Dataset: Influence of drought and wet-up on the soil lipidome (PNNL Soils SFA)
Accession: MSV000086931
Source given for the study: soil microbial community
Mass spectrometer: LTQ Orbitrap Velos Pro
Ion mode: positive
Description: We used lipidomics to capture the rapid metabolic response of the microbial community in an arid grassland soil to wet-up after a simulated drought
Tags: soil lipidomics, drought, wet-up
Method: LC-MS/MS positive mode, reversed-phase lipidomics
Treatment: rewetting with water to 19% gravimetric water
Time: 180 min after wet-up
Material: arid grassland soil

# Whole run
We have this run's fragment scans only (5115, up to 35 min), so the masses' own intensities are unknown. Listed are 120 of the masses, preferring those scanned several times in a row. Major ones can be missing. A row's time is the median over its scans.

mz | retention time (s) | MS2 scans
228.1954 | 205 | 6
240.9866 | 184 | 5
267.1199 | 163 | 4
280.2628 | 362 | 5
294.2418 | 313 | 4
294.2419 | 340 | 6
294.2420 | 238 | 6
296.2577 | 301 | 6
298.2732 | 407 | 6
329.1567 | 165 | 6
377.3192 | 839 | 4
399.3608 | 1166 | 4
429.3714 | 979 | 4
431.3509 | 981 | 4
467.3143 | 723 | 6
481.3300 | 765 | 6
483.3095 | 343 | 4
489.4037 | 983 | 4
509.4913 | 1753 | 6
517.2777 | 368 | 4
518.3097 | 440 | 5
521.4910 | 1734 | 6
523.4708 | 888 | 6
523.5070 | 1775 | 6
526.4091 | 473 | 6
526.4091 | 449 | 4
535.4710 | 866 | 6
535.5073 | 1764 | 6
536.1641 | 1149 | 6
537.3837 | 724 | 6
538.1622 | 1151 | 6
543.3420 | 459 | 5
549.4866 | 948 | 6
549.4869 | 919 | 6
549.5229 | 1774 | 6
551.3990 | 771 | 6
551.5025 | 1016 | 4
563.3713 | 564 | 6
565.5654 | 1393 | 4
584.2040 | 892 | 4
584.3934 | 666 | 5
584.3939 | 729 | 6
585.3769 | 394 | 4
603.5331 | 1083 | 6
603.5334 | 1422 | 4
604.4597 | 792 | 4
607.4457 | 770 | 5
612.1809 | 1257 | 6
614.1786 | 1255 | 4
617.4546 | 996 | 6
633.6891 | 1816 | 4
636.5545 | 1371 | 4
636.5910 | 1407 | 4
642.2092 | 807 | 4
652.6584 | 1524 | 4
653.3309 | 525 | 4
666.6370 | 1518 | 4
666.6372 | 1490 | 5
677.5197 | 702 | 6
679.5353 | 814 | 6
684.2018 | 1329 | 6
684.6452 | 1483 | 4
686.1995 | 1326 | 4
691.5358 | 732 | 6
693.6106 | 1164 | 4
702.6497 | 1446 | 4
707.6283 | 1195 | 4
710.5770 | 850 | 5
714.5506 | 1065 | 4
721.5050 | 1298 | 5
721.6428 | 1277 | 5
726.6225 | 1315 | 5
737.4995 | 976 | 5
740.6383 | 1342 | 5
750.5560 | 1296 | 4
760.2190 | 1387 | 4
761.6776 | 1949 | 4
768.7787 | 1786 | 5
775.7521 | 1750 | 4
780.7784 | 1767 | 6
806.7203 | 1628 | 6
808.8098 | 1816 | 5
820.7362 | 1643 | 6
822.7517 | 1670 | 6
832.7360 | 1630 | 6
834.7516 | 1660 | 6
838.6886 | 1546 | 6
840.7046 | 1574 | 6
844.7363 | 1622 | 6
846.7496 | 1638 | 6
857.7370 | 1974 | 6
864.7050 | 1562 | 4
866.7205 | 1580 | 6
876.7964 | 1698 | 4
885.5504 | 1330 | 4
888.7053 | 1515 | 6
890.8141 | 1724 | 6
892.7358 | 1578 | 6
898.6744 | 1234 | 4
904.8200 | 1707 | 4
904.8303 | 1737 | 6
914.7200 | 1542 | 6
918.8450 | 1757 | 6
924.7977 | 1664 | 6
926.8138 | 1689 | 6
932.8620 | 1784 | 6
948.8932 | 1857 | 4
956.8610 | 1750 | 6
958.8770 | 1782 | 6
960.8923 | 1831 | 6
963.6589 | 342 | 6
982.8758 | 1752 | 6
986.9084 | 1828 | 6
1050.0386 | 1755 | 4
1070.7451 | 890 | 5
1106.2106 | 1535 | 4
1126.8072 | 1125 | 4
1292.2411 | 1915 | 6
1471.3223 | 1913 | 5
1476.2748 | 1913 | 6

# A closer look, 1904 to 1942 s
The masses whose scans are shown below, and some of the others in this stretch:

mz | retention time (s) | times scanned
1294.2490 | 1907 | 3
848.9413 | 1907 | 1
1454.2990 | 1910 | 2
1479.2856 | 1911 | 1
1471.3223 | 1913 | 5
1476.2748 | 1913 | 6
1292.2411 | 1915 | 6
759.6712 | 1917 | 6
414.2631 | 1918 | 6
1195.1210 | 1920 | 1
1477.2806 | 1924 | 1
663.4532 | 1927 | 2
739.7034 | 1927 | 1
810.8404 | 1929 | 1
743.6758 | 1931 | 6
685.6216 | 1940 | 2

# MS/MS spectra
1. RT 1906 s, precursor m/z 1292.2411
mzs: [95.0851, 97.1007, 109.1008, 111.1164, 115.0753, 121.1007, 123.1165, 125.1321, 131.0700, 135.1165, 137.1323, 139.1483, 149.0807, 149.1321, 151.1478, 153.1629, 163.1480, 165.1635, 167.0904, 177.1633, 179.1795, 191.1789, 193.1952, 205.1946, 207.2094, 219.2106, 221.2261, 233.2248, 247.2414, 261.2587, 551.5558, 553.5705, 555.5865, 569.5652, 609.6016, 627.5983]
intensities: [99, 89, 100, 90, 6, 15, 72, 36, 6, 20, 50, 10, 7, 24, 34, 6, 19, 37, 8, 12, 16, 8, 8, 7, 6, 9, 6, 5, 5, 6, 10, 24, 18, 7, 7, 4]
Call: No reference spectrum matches. No formula scored well. Fragments with one fitting formula: 165.1635 C12H21+, 163.1480 C12H19+, 153.1629 C11H21+, 151.1478 C11H19+, 149.1321 C11H17+, 139.1483 C10H19+, 137.1323 C10H17+, 135.1165 C10H15+, 131.0700 C6H11O3+, 125.1321 C9H17+, 123.1165 C9H15+, 121.1007 C9H13+, 115.0753 C6H11O2+, 111.1164 C8H15+, 109.1008 C8H13+, 97.1007 C7H13+, 95.0851 C7H11+.

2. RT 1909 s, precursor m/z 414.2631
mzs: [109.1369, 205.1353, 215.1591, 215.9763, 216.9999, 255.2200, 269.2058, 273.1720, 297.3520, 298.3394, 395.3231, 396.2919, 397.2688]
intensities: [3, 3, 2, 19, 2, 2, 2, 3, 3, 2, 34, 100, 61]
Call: Composition C25H36NO4+; not identified further. A better scan would help confirm this. Much of the strong signal is not assigned to this ion.

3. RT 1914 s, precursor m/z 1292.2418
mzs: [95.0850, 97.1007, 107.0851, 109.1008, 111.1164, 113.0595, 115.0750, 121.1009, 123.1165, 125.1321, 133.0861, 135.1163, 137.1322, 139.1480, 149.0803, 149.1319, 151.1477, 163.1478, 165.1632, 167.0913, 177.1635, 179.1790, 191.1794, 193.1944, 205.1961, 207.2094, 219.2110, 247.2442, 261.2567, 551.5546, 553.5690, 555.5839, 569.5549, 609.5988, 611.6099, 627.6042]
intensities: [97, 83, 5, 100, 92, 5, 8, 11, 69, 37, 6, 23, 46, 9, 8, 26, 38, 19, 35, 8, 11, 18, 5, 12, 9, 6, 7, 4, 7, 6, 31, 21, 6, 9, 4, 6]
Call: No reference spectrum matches. No formula scored well. Fragments with one fitting formula: 165.1632 C12H21+, 163.1478 C12H19+, 151.1477 C11H19+, 149.1319 C11H17+, 139.1480 C10H19+, 137.1322 C10H17+, 135.1163 C10H15+, 133.0861 C6H13O3+, 125.1321 C9H17+, 123.1165 C9H15+, 121.1009 C9H13+, 115.0750 C6H11O2+, 111.1164 C8H15+, 109.1008 C8H13+, 97.1007 C7H13+, 95.0850 C7H11+.

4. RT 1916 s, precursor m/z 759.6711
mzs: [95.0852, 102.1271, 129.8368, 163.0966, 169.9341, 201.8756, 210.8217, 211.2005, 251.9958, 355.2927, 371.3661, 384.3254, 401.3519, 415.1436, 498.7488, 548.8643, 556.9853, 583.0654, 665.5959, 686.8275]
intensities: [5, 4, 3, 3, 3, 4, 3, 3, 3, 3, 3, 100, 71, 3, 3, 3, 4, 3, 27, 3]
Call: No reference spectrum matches. Candidate ion formulas, none certain: C44H92N2O5P+, score 0.17.

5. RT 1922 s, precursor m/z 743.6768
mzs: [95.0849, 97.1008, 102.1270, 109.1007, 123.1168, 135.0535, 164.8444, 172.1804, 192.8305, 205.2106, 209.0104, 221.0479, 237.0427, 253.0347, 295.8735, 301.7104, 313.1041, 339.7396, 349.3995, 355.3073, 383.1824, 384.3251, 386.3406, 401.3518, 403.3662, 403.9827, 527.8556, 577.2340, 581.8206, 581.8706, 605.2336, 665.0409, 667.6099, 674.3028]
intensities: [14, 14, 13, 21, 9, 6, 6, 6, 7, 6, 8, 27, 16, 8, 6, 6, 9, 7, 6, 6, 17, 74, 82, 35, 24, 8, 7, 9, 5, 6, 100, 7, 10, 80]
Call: Tentative composition C49H88N2NaO+. A better scan would help confirm this. (p = 0.78).
Peaks: 95.0849: C7H11+; 97.1008: C7H13+; 102.1270: C6H16N+; 109.1007: C8H13+; 123.1168: C9H15+; 355.3073: C22H40N2Na+; 384.3251: C26H42NO+; 386.3406: C26H44NO+; 401.3518: C26H45N2O+

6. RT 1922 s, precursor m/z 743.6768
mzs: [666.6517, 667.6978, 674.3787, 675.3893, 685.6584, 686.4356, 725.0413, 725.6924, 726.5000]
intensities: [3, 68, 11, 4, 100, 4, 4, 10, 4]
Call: Tentative composition C49H88N2NaO+. A better scan would help confirm this. (p = 0.80)

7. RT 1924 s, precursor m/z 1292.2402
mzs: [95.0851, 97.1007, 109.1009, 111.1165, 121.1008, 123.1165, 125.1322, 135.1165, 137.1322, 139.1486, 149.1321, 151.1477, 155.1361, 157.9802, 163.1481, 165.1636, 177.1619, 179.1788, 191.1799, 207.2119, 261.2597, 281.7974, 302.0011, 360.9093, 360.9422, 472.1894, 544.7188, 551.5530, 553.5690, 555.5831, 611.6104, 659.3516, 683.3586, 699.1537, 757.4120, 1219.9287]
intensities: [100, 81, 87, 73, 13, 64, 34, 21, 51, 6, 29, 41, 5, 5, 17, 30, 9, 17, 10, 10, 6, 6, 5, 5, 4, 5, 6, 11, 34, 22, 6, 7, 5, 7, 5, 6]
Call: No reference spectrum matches. No formula scored well. Fragments with one fitting formula: 165.1636 C12H21+, 163.1481 C12H19+, 151.1477 C11H19+, 149.1321 C11H17+, 137.1322 C10H17+, 135.1165 C10H15+, 125.1322 C9H17+, 123.1165 C9H15+, 121.1008 C9H13+, 111.1165 C8H15+, 109.1009 C8H13+, 97.1007 C7H13+, 95.0851 C7H11+.

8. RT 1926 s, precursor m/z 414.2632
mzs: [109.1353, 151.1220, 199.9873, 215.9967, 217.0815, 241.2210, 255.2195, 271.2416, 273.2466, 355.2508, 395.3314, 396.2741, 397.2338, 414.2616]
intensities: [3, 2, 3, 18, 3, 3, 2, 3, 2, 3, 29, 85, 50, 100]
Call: Composition C25H36NO4+; not identified further. A better scan would help confirm this.

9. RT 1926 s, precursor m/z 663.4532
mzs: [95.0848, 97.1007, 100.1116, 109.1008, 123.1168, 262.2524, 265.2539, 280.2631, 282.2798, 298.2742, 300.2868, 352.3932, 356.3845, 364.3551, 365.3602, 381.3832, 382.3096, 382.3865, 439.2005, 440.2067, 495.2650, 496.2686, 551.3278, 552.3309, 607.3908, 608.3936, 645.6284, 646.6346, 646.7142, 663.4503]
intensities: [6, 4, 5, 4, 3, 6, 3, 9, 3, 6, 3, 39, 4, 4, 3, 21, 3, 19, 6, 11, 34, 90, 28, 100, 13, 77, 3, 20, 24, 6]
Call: Composition C42H64O4P+; not identified further.

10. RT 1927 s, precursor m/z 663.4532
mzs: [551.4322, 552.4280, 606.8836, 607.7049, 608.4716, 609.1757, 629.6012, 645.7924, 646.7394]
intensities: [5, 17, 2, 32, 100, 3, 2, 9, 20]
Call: Composition C42H64O4P+; not identified further. A better scan would help confirm this. Much of the strong signal is not assigned to this ion.

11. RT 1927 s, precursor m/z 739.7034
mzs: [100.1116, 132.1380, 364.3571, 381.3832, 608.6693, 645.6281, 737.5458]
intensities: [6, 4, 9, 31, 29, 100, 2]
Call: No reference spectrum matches. Candidate ion formulas, none certain: C49H91N2O2+, score 0.75. If C49H91N2O2+: fragment formulas: 645.6281 C42H81N2O2+, 608.6693 C41H86NO+, 381.3832 C24H49N2O+, 364.3571 C24H46NO+, 100.1116 C6H14N+.

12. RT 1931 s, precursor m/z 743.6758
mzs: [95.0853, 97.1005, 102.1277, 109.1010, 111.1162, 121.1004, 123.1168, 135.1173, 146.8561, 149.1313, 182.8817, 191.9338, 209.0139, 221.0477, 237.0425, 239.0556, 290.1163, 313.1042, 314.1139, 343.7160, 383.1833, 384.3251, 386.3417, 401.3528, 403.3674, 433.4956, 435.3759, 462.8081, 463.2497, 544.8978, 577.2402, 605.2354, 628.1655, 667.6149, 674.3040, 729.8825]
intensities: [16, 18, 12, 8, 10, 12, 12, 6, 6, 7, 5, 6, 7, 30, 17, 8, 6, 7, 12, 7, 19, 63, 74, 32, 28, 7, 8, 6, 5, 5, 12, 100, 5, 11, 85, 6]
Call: Tentative composition C49H88N2NaO+. A better scan would help confirm this. (p = 0.77).
Peaks: 95.0853: C7H11+; 97.1005: C7H13+; 102.1277: C6H16N+; 109.1010: C8H13+; 111.1162: C8H15+; 121.1004: C9H13+; 123.1168: C9H15+; 135.1173: C10H15+; 149.1313: C11H17+; 384.3251: C26H42NO+; 386.3417: C26H44NO+; 401.3528: C26H45N2O+; 403.3674: C26H47N2O+

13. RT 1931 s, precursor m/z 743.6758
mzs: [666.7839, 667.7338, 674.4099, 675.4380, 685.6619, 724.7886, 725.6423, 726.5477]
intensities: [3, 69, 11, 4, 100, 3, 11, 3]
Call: Tentative composition C49H88N2NaO+. A better scan would help confirm this. (p = 0.79)

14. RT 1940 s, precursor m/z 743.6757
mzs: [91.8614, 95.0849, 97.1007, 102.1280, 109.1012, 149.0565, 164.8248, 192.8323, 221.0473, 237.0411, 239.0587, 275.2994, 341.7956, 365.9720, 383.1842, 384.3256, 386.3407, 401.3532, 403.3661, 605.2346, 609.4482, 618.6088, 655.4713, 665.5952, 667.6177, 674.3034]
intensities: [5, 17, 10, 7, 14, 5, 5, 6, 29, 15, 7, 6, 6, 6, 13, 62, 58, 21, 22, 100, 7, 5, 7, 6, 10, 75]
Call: Tentative composition C49H88N2NaO+. A better scan would help confirm this.

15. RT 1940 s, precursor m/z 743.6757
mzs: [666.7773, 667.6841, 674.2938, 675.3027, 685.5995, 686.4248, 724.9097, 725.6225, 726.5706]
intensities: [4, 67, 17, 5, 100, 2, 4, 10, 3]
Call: Tentative composition C49H88N2NaO+. A better scan would help confirm this. (p = 0.80).
Peaks: 685.5995: C45H78N2NaO+ loss of C4H10

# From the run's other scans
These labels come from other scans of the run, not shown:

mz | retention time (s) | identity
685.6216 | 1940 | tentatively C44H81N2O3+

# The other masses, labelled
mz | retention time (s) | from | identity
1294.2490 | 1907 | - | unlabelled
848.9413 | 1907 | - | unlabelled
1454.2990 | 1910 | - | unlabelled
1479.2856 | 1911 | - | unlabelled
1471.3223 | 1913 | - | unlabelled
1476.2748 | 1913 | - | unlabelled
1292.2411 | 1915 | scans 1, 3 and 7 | unlabelled
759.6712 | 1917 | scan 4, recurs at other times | unlabelled (perhaps background, or a peak's tail)
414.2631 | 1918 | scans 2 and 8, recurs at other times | probably C25H36NO4+ (the spectrum may be mixed) (perhaps background, or a peak's tail)
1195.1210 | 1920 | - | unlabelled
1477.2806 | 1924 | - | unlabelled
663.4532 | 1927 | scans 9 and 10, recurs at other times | probably C42H64O4P+ (perhaps background, or a peak's tail)
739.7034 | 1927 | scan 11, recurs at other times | unlabelled (perhaps background, or a peak's tail)
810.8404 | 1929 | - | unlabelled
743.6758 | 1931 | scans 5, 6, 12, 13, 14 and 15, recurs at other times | tentatively C49H88N2NaO+ (perhaps background, or a peak's tail)